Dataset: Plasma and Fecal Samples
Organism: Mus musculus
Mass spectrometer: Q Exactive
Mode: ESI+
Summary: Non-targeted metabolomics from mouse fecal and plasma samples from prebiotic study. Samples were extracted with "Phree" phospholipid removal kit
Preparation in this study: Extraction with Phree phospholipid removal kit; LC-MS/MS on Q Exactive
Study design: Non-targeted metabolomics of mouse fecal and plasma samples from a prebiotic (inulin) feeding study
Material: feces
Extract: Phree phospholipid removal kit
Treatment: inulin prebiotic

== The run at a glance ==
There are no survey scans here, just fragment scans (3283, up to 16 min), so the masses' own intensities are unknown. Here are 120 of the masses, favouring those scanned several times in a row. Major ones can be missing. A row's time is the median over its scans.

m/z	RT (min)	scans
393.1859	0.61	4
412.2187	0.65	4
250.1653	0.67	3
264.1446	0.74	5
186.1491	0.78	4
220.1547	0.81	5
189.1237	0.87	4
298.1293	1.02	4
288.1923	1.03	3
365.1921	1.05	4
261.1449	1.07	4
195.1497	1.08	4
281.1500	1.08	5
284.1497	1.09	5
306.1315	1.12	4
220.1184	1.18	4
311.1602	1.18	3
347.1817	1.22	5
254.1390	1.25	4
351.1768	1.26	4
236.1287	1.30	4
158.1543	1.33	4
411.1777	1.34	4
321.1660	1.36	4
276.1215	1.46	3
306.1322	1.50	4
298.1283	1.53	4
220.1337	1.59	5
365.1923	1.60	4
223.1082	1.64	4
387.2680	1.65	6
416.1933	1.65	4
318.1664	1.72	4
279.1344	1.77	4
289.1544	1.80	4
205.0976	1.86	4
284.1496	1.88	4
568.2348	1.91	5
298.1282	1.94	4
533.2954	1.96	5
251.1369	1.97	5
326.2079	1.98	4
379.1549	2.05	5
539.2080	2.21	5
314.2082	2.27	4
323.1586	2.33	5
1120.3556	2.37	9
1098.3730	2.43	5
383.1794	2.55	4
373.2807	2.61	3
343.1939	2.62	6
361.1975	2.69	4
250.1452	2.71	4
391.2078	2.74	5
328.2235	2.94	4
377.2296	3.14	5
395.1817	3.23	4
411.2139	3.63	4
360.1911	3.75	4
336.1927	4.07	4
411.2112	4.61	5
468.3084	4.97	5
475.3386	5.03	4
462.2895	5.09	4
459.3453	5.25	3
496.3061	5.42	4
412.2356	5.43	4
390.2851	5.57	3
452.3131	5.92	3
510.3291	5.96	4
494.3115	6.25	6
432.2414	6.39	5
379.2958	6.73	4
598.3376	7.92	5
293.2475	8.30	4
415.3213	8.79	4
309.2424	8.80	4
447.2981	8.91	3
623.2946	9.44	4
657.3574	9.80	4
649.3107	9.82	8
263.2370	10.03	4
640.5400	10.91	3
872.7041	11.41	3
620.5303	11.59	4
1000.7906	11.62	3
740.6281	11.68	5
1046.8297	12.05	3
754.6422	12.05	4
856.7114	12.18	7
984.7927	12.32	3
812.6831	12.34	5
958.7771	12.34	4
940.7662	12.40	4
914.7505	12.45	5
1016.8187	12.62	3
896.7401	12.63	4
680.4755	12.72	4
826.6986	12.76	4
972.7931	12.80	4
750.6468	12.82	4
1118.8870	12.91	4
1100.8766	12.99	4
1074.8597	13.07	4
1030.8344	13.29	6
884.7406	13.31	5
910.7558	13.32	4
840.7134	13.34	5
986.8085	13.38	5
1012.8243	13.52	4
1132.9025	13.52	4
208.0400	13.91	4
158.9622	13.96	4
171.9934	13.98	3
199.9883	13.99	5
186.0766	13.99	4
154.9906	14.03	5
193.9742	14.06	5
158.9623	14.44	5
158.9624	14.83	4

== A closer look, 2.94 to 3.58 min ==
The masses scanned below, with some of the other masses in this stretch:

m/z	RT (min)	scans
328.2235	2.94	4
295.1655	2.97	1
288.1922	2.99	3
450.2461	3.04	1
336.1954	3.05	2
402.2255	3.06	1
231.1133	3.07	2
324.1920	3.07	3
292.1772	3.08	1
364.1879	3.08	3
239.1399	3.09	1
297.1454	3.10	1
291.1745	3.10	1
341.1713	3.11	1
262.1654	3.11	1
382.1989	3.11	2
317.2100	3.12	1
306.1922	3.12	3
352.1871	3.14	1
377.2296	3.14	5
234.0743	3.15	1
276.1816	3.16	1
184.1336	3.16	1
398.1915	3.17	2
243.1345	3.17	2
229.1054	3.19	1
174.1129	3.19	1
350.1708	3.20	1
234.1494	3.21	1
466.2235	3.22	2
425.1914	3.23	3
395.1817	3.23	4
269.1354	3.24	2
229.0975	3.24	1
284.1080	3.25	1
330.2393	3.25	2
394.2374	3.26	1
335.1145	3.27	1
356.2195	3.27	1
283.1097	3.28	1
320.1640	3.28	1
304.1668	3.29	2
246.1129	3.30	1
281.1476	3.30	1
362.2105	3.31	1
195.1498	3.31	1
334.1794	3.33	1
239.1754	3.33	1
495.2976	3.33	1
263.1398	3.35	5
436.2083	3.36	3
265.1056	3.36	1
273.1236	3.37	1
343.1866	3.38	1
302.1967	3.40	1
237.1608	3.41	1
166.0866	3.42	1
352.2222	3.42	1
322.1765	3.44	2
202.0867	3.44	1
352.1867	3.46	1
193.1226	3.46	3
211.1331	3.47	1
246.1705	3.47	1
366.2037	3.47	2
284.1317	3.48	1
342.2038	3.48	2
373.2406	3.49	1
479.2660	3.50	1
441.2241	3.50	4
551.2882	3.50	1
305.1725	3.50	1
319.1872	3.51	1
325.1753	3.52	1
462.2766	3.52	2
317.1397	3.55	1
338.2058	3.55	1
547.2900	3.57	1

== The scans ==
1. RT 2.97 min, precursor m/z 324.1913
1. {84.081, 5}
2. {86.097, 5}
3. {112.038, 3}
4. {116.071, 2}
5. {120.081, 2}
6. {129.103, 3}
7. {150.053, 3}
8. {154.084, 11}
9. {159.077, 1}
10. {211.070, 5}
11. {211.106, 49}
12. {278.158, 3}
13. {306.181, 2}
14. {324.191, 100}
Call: C14H27N3NaO4+; most likely C14H27N3O4 as [M+Na]+. No structure assigned. Estimated probability 0.92.
Assigned peaks:
  84.081 C5H10N+
  86.097 C5H12N+
  112.038 C3H7NNaO2+
  116.071 C5H10NO2+
  120.081 C8H10N+
  129.103 C6H13N2O+
  150.053 C6H9NNaO2+
  154.084 C6H13NNaO2+
  211.070 C7H12N2NaO4+
  211.106 C8H16N2NaO3+
  324.191 C14H27N3NaO4+ precursor

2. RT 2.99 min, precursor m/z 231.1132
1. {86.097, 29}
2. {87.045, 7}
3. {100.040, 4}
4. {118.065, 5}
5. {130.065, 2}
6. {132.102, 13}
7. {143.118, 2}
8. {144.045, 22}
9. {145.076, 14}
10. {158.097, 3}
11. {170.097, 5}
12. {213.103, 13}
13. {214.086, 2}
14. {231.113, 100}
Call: C13H15N2O2+; most likely C13H14N2O2 as [M+H]+. No structure assigned. Estimated probability 0.76.
Assigned peaks:
  87.045 C4H7O2+
  100.040 C4H6NO2+
  118.065 C8H8N+
  130.065 C9H8N+
  144.045 C9H6NO+ (loss of C4H9NO)
  145.076 C9H9N2+ (loss of C4H6O2)
  158.097 C11H12N+ (loss of C2H3NO2)
  170.097 C12H12N+ (loss of CH3NO2)
  213.103 C13H13N2O+ (loss of H2O)
  214.086 C13H12NO2+ (loss of NH3)
  231.113 C13H15N2O2+ precursor

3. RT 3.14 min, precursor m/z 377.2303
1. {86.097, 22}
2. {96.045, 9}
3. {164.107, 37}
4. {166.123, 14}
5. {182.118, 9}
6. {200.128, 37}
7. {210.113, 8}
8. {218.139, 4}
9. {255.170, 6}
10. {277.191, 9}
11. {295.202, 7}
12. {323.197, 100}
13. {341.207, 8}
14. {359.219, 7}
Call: C17H33N2O7+; most likely C17H32N2O7 as [M+H]+. No structure assigned. Estimated probability 0.87.
Assigned peaks:
  86.097 C5H12N+
  96.045 C5H6NO+
  164.107 C10H14NO+
  166.123 C10H16NO+
  182.118 C10H16NO2+
  200.128 C10H18NO3+
  218.139 C10H20NO4+
  255.170 C13H23N2O3+
  277.191 C16H25N2O2+
  295.202 C16H27N2O3+
  323.197 C17H27N2O4+ (loss of 3 H2O)
  341.207 C17H29N2O5+ (loss of 2 H2O)
  359.219 C17H31N2O6+ (loss of H2O)

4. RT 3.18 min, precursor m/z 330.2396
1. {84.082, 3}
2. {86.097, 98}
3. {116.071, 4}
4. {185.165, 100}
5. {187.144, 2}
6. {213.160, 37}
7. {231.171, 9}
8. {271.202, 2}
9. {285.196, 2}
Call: [M+H]+ of C16H31N3O4; a weak lead is Ile-Val-Val, CCC(C)C(N)C(=O)NC(C(=O)NC(C(=O)O)C(C)C)C(C)C or something close to it. Estimated probability 0.52.
Assigned peaks:
  86.097 C5H12N+
  116.071 C5H10NO2+
  185.165 C10H21N2O+
  213.160 C11H21N2O2+
  231.171 C11H23N2O3+ (loss of C5H9NO)
Possible structures for C16H31N3O4 [M+H]+ (probability):
  Ile-Val-Val, CCC(C)C(N)C(=O)NC(C(=O)NC(C(=O)O)C(C)C)C(C)C, p=0.22
  Leu-Val-Val, CC(C)CC(N)C(=O)NC(C(=O)NC(C(=O)O)C(C)C)C(C)C, p=0.19
  Val-Leu-Val, CC(C)CC(NC(=O)C(N)C(C)C)C(=O)NC(C(=O)O)C(C)C, p=0.03
  other, p=0.56

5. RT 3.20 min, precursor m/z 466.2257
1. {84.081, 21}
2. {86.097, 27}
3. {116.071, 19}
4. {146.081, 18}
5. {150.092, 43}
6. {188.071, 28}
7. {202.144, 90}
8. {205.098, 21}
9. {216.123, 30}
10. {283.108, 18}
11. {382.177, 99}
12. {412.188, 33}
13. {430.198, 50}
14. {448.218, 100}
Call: Low-mass fragments fit 150.092 C9H12NO+, 146.081 C6H12NO3+, 116.071 C5H10NO2+, 86.097 C5H12N+, 84.081 C5H10N+.

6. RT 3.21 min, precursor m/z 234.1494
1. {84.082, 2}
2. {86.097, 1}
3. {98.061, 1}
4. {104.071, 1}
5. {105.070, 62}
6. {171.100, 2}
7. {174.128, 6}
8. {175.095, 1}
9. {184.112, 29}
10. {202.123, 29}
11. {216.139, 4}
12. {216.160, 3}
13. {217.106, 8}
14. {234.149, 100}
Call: The ion is C14H20NO2+. Estimated probability 0.97.
Assigned peaks:
  105.070 C8H9+
  174.128 C12H16N+ (loss of C2H4O2)
  184.112 C13H14N+
  202.123 C13H16NO+ (loss of CH4O)
  216.139 C14H18NO+ (loss of H2O)
  234.149 C14H20NO2+ precursor

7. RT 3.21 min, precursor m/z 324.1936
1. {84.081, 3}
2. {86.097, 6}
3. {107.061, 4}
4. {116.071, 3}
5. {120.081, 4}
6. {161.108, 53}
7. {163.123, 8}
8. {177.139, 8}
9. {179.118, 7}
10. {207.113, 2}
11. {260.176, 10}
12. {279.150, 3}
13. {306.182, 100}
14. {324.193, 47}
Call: Tentative composition C16H26N3O4+. This scan alone may not settle the call. Estimated probability 0.50.
Assigned peaks:
  86.097 C5H12N+
  120.081 C8H10N+
  161.108 C10H13N2+
  163.123 C10H15N2+
  177.139 C11H17N2+
  179.118 C10H15N2O+
  260.176 C15H22N3O+ (loss of CH2O2 + H2O)
  306.182 C16H24N3O3+ (loss of H2O)
  324.193 C16H26N3O4+ precursor

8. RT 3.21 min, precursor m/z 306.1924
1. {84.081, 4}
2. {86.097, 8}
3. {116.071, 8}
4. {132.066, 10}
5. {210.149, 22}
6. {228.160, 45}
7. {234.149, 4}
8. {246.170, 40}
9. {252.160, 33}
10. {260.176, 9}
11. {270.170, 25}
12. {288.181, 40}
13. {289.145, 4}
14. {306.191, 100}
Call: Tentative composition C14H28NO6+. Estimated probability 0.70.
Assigned peaks:
  84.081 C5H10N+
  86.097 C5H12N+
  116.071 C5H10NO2+
  132.066 C5H10NO3+
  210.149 C12H20NO2+
  228.160 C12H22NO3+ (loss of C2H6O3)
  234.149 C14H20NO2+
  246.170 C12H24NO4+ (loss of C2H4O2)
  252.160 C14H22NO3+ (loss of 3 H2O)
  270.170 C14H24NO4+ (loss of 2 H2O)
  288.181 C14H26NO5+ (loss of H2O)
  306.191 C14H28NO6+ precursor

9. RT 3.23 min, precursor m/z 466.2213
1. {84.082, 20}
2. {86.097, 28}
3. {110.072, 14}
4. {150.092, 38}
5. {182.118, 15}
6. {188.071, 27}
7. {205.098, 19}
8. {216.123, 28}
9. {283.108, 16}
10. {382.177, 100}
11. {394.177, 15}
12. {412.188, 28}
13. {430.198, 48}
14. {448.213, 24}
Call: C22H32N3O8+; most likely C22H31N3O8 as [M+H]+. No structure assigned. Estimated probability 0.91.
Assigned peaks:
  84.082 C5H10N+
  86.097 C5H12N+
  110.072 C5H8N3+
  150.092 C9H12NO+
  182.118 C10H16NO2+
  188.071 C11H10NO2+
  205.098 C11H13N2O2+
  216.123 C10H18NO4+
  382.177 C21H24N3O4+
  394.177 C22H24N3O4+
  412.188 C22H26N3O5+ (loss of 3 H2O)
  430.198 C22H28N3O6+ (loss of 2 H2O)
Possible structures for C22H31N3O8 [M+H]+ (probability):
  CC(C)C(NCC(=O)C(O)C(O)C(O)CO)C(=O)NC(Cc1c[nH]c2ccccc12)C(=O)O (in silico), p=0.08
  CC(C)C(NCC1(O)OC(CO)C(O)C1O)C(=O)NC(Cc1c[nH]c2ccccc12)C(=O)O (in silico), p=0.05
  other, p=0.87

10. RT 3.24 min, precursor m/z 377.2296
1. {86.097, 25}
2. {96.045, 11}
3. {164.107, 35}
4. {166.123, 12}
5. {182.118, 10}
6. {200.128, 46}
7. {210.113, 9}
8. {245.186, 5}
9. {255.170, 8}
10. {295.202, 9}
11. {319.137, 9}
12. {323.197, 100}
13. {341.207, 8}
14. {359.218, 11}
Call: C17H33N2O7+; most likely C17H32N2O7 as [M+H]+. No structure assigned. Estimated probability 0.87.
Assigned peaks:
  86.097 C5H12N+
  96.045 C5H6NO+
  164.107 C10H14NO+
  166.123 C10H16NO+
  182.118 C10H16NO2+
  200.128 C10H18NO3+
  245.186 C12H25N2O3+
  255.170 C13H23N2O3+
  295.202 C16H27N2O3+
  323.197 C17H27N2O4+ (loss of 3 H2O)
  341.207 C17H29N2O5+ (loss of 2 H2O)
  359.218 C17H31N2O6+ (loss of H2O)

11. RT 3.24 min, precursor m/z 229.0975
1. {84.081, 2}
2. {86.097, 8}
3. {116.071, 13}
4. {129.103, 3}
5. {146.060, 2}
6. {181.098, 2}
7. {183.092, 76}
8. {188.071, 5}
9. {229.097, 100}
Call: Tentative composition C13H13N2O2+. Estimated probability 0.76.
Assigned peaks:
  183.092 C12H11N2+ (loss of CH2O2)
  188.071 C11H10NO2+ (loss of C2H3N)
  229.097 C13H13N2O2+ precursor
Possible structures for C13H12N2O2 [M+H]+ (probability):
  CC1=NC(C(=O)O)Cc2c1[nH]c1ccccc21, p=0.32
  other, p=0.68

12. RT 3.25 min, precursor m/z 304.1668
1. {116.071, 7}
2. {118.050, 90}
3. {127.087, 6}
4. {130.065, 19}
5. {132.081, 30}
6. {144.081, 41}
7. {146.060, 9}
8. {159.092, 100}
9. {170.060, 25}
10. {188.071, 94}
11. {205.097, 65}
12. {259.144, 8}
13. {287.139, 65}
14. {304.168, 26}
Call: Likely Val-trp, CC(C)C(N)C(=O)NC(Cc1c[nH]c2ccccc12)C(=O)O or a close isomer (C16H21N3O3, [M+H]+). Estimated probability 0.75.
Assigned peaks:
  116.071 C5H10NO2+
  118.050 C4H8NO3+
  127.087 C6H11N2O+
  130.065 C9H8N+
  132.081 C9H10N+
  144.081 C10H10N+
  146.060 C9H8NO+
  159.092 C10H11N2+
  170.060 C11H8NO+
  188.071 C11H10NO2+
  205.097 C11H13N2O2+ (loss of C5H9NO)
  259.144 C15H19N2O2+ (loss of CH3NO)
  287.139 C16H19N2O3+ (loss of NH3)
  304.168 C16H22N3O3+ precursor
Possible structures for C16H21N3O3 [M+H]+ (probability):
  Val-trp, CC(C)C(N)C(=O)NC(Cc1c[nH]c2ccccc12)C(=O)O, p=0.25
  tryptophylvaline, CC(C)C(NC(=O)C(N)Cc1c[nH]c2ccccc12)C(=O)O, p=0.09
  other, p=0.66

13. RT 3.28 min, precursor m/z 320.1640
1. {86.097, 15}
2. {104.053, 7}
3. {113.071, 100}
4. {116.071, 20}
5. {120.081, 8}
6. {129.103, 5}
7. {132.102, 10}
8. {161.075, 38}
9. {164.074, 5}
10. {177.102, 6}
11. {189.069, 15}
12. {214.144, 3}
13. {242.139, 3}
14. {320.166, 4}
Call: C13H26N3O4S+; most likely C13H25N3O4S as [M+H]+. No structure assigned. Estimated probability 1.00.
Assigned peaks:
  86.097 C5H12N+
  104.053 C4H10NS+
  113.071 C5H9N2O+
  116.071 C5H10NO2+
  120.081 C8H10N+
  129.103 C6H13N2O+
  132.102 C6H14NO2+
  161.075 C6H13N2OS+
  164.074 C6H14NO2S+
  177.102 C10H13N2O+
  189.069 C7H13N2O2S+
  320.166 C13H26N3O4S+ precursor
Possible structures for C13H25N3O4S [M+H]+ (probability):
  Gly-Met-Leu, CSCCC(NC(=O)CN)C(=O)NC(CC(C)C)C(=O)O, p=0.08
  Gly-Met-Ile, CCC(C)C(NC(=O)C(CCSC)NC(=O)CN)C(=O)O, p=0.05
  other, p=0.87

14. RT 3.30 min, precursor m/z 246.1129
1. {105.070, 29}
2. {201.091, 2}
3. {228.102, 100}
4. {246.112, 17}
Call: The ion is C14H16NO3+. Estimated probability 1.00.
Assigned peaks:
  105.070 C8H9+
  228.102 C14H14NO2+ (loss of H2O)
  246.112 C14H16NO3+ precursor

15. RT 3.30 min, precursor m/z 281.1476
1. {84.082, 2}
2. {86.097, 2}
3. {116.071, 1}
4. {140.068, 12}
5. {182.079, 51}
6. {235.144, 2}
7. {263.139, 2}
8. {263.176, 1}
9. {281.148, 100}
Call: C12H22N2NaO4+; most likely C12H22N2O4 as [M+Na]+. No structure assigned. Estimated probability 0.95.
Assigned peaks:
  84.082 C5H10N+
  140.068 C5H11NNaO2+
  182.079 C7H13NNaO3+ (loss of C5H9NO)
  281.148 C12H22N2NaO4+ precursor

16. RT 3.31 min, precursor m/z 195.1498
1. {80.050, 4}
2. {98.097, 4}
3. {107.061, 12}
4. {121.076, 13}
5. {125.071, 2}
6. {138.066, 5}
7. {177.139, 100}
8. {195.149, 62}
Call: The ion is C11H19N2O+. Estimated probability 0.96.
Assigned peaks:
  107.061 C6H7N2+ (loss of C5H12O)
  121.076 C7H9N2+ (loss of C4H10O)
  177.139 C11H17N2+ (loss of H2O)
  195.149 C11H19N2O+ precursor

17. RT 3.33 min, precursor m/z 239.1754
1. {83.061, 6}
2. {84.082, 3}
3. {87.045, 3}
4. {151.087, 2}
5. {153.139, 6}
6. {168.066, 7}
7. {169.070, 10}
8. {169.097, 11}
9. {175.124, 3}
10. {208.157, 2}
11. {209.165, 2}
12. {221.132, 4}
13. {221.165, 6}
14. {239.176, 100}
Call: Tentative composition C13H23N2O2+. Estimated probability 0.76.
Assigned peaks:
  83.061 C4H7N2+
  84.082 C5H10N+
  87.045 C4H7O2+
  151.087 C8H11N2O+ (loss of C5H12O)
  153.139 C9H17N2+ (loss of C4H6O2)
  169.097 C8H13N2O2+ (loss of C5H10)
  175.124 C11H15N2+
  208.157 C12H20N2O+•
  209.165 C12H21N2O+ (loss of CH2O)
  221.165 C13H21N2O+ (loss of H2O)
  239.176 C13H23N2O2+ precursor

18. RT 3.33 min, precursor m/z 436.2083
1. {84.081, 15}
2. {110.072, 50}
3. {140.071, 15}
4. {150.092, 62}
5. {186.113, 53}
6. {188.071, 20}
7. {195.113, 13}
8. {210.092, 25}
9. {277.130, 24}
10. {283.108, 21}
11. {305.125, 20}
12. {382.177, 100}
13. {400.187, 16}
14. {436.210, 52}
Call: Tentative composition C21H30N3O7+. Another ion of the same compound would help confirm this. Estimated probability 0.86.
Assigned peaks:
  84.081 C5H10N+
  110.072 C5H8N3+
  140.071 C7H10NO2+
  150.092 C9H12NO+
  186.113 C9H16NO3+
  188.071 C11H10NO2+
  195.113 C10H15N2O2+
  210.092 C14H12NO+
  277.130 C12H21O7+
  382.177 C21H24N3O4+ (loss of 3 H2O)
  400.187 C21H26N3O5+ (loss of 2 H2O)
  436.210 C21H30N3O7+ precursor

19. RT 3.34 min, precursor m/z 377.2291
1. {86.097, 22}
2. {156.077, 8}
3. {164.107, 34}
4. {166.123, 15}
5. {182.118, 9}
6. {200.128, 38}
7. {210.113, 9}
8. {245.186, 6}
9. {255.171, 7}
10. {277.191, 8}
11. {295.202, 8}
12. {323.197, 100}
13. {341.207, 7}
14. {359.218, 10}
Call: C17H33N2O7+; most likely C17H32N2O7 as [M+H]+. No structure assigned. Estimated probability 0.87.
Assigned peaks:
  86.097 C5H12N+
  164.107 C10H14NO+
  166.123 C10H16NO+
  182.118 C10H16NO2+
  200.128 C10H18NO3+
  245.186 C12H25N2O3+
  255.171 C13H23N2O3+
  277.191 C16H25N2O2+
  295.202 C16H27N2O3+
  323.197 C17H27N2O4+ (loss of 3 H2O)
  341.207 C17H29N2O5+ (loss of 2 H2O)
  359.218 C17H31N2O6+ (loss of H2O)

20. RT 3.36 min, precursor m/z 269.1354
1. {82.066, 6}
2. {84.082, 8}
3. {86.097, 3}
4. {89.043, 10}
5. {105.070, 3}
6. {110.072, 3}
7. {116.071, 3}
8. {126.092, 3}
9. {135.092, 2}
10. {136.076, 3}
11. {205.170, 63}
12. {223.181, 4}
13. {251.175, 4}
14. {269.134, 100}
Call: Low-mass fragments fit 105.070 C8H9+.

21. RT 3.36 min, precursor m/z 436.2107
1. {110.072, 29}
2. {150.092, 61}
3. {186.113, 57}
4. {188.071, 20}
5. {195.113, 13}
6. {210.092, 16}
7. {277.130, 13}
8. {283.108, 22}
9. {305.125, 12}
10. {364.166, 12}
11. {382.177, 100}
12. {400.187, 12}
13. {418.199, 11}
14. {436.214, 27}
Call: Low-mass fragments fit 150.092 C9H12NO+.

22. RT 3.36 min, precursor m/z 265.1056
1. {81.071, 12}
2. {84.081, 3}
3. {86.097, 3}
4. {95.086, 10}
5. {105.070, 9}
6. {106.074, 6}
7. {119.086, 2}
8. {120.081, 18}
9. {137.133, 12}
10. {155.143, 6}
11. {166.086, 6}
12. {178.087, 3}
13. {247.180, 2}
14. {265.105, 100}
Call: Low-mass fragments fit 137.133 C10H17+, 120.081 C8H10N+, 119.086 C9H11+, 105.070 C8H9+, 95.086 C7H11+, 86.097 C5H12N+, 84.081 C5H10N+, 81.071 C6H9+.

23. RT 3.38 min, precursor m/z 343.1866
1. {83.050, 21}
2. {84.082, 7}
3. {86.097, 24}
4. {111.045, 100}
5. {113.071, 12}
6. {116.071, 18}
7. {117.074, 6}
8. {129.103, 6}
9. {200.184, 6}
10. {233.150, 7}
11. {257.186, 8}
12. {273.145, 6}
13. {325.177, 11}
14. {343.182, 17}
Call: C16H27N2O6+; most likely C16H26N2O6 as [M+H]+. No structure assigned. Estimated probability 0.90.
Assigned peaks:
  83.050 C5H7O+
  84.082 C5H10N+
  86.097 C5H12N+
  111.045 C6H7O2+
  113.071 C5H9N2O+
  116.071 C5H10NO2+
  129.103 C6H13N2O+
  233.150 C10H21N2O4+
  257.186 C13H25N2O3+ (loss of C3H2O3)
  273.145 C12H21N2O5+ (loss of C4H6O)
  325.177 C16H25N2O5+ (loss of H2O)

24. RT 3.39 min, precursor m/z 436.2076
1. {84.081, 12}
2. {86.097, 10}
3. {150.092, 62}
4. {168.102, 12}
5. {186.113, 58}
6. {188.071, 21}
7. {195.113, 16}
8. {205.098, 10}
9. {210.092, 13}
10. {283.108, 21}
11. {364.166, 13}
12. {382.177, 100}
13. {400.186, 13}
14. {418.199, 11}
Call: The ion is C21H30N3O7+. Another ion of the same compound would help confirm this. Estimated probability 0.90.
Assigned peaks:
  84.081 C5H10N+
  86.097 C5H12N+
  150.092 C9H12NO+
  168.102 C9H14NO2+
  186.113 C9H16NO3+
  188.071 C11H10NO2+
  195.113 C10H15N2O2+
  205.098 C11H13N2O2+
  210.092 C14H12NO+
  364.166 C21H22N3O3+
  382.177 C21H24N3O4+ (loss of 3 H2O)
  400.186 C21H26N3O5+ (loss of 2 H2O)
  418.199 C21H28N3O6+ (loss of H2O)

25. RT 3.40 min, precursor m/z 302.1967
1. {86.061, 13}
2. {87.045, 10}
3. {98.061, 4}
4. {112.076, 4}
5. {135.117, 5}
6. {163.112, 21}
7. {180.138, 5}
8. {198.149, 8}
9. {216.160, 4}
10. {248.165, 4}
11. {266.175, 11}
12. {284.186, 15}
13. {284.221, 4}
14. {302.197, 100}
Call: C15H28NO5+; most likely C15H27NO5 as [M+H]+. No structure assigned. Estimated probability 0.91.
Assigned peaks:
  86.061 C4H8NO+
  87.045 C4H7O2+
  98.061 C5H8NO+
  112.076 C6H10NO+
  135.117 C10H15+
  163.112 C11H15O+
  180.138 C11H18NO+
  198.149 C11H20NO2+
  216.160 C11H22NO3+ (loss of C4H6O2)
  248.165 C15H22NO2+ (loss of 3 H2O)
  266.175 C15H24NO3+ (loss of 2 H2O)
  284.186 C15H26NO4+ (loss of H2O)
  302.197 C15H28NO5+ precursor

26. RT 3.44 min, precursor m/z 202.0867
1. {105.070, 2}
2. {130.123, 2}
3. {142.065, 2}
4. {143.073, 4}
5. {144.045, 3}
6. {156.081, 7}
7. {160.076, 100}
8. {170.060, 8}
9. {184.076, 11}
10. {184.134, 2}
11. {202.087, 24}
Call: The ion is C12H12NO2+. Estimated probability 1.00. Likely class: Indoles and derivatives.
Assigned peaks:
  156.081 C11H10N+ (loss of CH2O2)
  160.076 C10H10NO+ (loss of C2H2O)
  170.060 C11H8NO+ (loss of CH4O)
  184.076 C12H10NO+ (loss of H2O)
  202.087 C12H12NO2+ precursor

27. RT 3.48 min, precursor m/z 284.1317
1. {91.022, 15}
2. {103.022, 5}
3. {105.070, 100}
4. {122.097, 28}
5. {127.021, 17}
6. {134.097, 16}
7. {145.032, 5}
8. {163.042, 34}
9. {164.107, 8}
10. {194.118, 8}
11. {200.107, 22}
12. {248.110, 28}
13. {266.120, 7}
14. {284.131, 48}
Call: C14H22NO3S+; most likely C14H21NO3S as [M+H]+. No structure assigned. Estimated probability 0.85.
Assigned peaks:
  91.022 C3H7OS+
  103.022 C4H7OS+
  105.070 C8H9+
  122.097 C8H12N+
  127.021 C6H7OS+
  134.097 C9H12N+
  145.032 C6H9O2S+
  163.042 C6H11O3S+
  164.107 C10H14NO+
  194.118 C11H16NO2+ (loss of C3H6OS)
  200.107 C13H14NO+
  248.110 C14H18NOS+ (loss of 2 H2O)
  284.131 C14H22NO3S+ precursor

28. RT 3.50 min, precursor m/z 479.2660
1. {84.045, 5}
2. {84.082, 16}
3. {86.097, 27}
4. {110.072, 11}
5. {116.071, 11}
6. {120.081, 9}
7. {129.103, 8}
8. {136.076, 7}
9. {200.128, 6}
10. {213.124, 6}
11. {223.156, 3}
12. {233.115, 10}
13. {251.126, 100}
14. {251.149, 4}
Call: Low-mass fragments fit 136.076 C8H10NO+, 129.103 C6H13N2O+, 120.081 C8H10N+, 116.071 C5H10NO2+, 86.097 C5H12N+, 84.082 C5H10N+.

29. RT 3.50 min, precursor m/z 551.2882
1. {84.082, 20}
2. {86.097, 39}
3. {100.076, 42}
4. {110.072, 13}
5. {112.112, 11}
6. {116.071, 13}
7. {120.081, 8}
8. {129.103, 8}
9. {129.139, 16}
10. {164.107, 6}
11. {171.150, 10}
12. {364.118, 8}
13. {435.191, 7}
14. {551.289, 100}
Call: Low-mass fragments fit 171.150 C9H19N2O+, 129.139 C7H17N2+, 129.103 C6H13N2O+, 120.081 C8H10N+, 116.071 C5H10NO2+, 112.112 C7H14N+, 110.072 C5H8N3+, 100.076 C5H10NO+, 86.097 C5H12N+, 84.082 C5H10N+. Formula candidates: C30H39N4O6+, score 0.10.

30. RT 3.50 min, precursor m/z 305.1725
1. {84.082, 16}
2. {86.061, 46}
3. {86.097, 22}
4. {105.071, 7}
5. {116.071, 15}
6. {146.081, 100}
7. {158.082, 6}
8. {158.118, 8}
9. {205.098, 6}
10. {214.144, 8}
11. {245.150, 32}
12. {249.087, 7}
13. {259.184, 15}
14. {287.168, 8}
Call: C13H25N2O6+; most likely C13H24N2O6 as [M+H]+. No structure assigned. Estimated probability 0.94.
Assigned peaks:
  84.082 C5H10N+
  86.061 C4H8NO+
  86.097 C5H12N+
  105.071 C8H9+
  116.071 C5H10NO2+
  146.081 C6H12NO3+
  158.082 C7H12NO3+
  158.118 C8H16NO2+
  205.098 C11H13N2O2+
  214.144 C11H20NO3+ (loss of C2H5NO3)
  245.150 C11H21N2O4+ (loss of C2H4O2)

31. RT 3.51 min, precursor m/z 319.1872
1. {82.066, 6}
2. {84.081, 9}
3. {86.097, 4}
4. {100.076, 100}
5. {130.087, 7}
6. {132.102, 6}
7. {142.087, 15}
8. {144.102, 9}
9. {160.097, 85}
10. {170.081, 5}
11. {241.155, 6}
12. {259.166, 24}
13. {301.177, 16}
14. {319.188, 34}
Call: The ion is C14H27N2O6+. Estimated probability 0.92.
Assigned peaks:
  82.066 C5H8N+
  84.081 C5H10N+
  86.097 C5H12N+
  100.076 C5H10NO+
  130.087 C6H12NO2+
  132.102 C6H14NO2+
  142.087 C7H12NO2+
  144.102 C7H14NO2+
  160.097 C7H14NO3+
  170.081 C8H12NO3+
  241.155 C12H21N2O3+ (loss of C2H6O3)
  259.166 C12H23N2O4+ (loss of C2H4O2)
  301.177 C14H25N2O5+ (loss of H2O)
  319.188 C14H27N2O6+ precursor

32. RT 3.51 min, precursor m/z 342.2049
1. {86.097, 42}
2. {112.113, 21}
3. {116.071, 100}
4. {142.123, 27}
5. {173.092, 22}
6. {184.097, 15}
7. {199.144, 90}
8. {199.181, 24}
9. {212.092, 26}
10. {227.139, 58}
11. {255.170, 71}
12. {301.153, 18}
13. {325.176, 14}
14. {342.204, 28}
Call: Low-mass fragments fit 142.123 C8H16NO+, 116.071 C5H10NO2+, 112.113 C7H14N+, 86.097 C5H12N+.

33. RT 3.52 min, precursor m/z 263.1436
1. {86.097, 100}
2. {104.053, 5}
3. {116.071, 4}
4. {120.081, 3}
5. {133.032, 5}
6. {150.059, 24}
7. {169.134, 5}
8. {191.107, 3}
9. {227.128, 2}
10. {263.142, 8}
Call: C11H23N2O3S+; most likely C11H22N2O3S as [M+H]+. No structure assigned. Estimated probability 0.92. Likely class: Carboxylic acids and derivatives.
Assigned peaks:
  86.097 C5H12N+
  104.053 C4H10NS+
  133.032 C5H9O2S+
  150.059 C5H12NO2S+
  169.134 C9H17N2O+ (loss of C2H6O2S)
  263.142 C11H23N2O3S+ precursor
Possible structures for C11H22N2O3S [M+H]+ (probability):
  Leu-met, CSCCC(NC(=O)C(N)CC(C)C)C(=O)O, p=0.17
  H-Ile-Met-OH, CCC(C)C(N)C(=O)NC(CCSC)C(=O)O, p=0.07
  other, p=0.76

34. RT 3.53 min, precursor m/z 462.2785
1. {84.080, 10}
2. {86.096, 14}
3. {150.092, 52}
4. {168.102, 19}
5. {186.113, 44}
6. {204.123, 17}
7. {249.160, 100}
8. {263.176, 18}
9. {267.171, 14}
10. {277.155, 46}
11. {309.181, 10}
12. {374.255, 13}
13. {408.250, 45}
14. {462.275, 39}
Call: Low-mass fragments fit 150.092 C9H12NO+, 86.096 C5H12N+, 84.080 C5H10N+.

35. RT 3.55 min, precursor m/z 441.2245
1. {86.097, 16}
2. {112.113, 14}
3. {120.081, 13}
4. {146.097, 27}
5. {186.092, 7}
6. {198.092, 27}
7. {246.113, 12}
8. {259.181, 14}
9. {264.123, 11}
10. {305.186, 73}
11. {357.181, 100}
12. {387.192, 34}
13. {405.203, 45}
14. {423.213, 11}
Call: C21H33N2O8+; most likely C21H32N2O8 as [M+H]+. No structure assigned. Estimated probability 0.86.
Assigned peaks:
  86.097 C5H12N+
  112.113 C7H14N+
  120.081 C8H10N+
  146.097 C10H12N+
  186.092 C12H12NO+
  198.092 C13H12NO+
  246.113 C14H16NO3+
  259.181 C16H23N2O+
  264.123 C14H18NO4+
  305.186 C17H25N2O3+
  357.181 C20H25N2O4+
  387.192 C21H27N2O5+ (loss of 3 H2O)
  405.203 C21H29N2O6+ (loss of 2 H2O)
  423.213 C21H31N2O7+ (loss of H2O)

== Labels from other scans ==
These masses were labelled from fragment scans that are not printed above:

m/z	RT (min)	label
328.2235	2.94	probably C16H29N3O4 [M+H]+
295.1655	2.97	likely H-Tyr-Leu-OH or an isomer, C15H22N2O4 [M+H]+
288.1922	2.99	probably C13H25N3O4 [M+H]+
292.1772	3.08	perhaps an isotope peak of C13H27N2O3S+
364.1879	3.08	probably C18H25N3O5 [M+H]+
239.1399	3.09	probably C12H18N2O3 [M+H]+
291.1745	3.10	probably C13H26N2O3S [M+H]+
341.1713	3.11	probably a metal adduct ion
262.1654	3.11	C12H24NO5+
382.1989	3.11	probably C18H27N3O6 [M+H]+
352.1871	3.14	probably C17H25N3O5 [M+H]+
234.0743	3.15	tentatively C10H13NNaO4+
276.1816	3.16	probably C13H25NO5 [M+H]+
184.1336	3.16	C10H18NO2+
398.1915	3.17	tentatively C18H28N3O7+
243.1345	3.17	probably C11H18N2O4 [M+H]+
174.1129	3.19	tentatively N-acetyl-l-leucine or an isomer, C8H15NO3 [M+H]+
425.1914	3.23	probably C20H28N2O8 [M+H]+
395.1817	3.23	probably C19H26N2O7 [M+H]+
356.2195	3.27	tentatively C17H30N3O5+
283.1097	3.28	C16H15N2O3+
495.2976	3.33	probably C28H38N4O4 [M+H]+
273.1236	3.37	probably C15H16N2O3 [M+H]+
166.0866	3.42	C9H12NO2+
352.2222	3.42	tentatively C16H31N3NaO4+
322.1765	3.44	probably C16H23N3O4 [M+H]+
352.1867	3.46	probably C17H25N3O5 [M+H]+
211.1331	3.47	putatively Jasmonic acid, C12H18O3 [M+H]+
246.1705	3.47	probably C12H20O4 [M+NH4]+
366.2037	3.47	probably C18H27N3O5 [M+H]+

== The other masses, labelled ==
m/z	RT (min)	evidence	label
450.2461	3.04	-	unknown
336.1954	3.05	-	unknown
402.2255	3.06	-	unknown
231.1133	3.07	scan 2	probably C13H14N2O2 [M+H]+
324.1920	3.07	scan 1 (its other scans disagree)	probably C14H27N3O4 [M+Na]+
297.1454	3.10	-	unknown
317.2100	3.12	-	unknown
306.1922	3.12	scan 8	tentatively C14H28NO6+
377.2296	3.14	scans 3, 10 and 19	probably C17H32N2O7 [M+H]+
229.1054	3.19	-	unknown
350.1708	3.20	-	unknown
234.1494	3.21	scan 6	C14H20NO2+
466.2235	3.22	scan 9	probably C22H31N3O8 [M+H]+
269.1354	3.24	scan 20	unknown
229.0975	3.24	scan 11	tentatively C13H13N2O2+
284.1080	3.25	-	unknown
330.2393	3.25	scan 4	tentatively Ile-Val-Val or an isomer, C16H31N3O4 [M+H]+
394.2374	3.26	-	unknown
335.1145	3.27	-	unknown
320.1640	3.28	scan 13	probably C13H25N3O4S [M+H]+
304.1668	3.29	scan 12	likely Val-trp or an isomer, C16H21N3O3 [M+H]+
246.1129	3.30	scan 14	C14H16NO3+
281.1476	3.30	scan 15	probably C12H22N2O4 [M+Na]+
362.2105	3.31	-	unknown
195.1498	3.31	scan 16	C11H19N2O+
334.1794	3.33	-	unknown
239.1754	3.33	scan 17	tentatively C13H23N2O2+
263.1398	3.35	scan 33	probably C11H22N2O3S [M+H]+
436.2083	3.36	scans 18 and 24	tentatively C21H30N3O7+
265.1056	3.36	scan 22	unknown
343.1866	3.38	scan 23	probably C16H26N2O6 [M+H]+
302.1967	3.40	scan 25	probably C15H27NO5 [M+H]+
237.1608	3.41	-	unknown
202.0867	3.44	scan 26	C12H12NO2+
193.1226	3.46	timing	probably [M+H-H2O]+ of the molecule that gives 211.1331 (putatively Jasmonic acid)
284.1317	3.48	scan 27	probably C14H21NO3S [M+H]+
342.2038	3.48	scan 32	unknown
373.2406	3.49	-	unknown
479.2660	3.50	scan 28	unknown
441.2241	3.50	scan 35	probably C21H32N2O8 [M+H]+
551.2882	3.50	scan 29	unknown
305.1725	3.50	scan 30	probably C13H24N2O6 [M+H]+
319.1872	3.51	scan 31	C14H27N2O6+
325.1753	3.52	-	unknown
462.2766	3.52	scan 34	unknown
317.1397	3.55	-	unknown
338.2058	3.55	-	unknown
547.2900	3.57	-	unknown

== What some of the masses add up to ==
- At 3.47 min, 2 masses probably come from one molecule, putatively Jasmonic acid (C12H18O3): 211.1331 [M+H]+ and 193.1226 [M+H-H2O]+.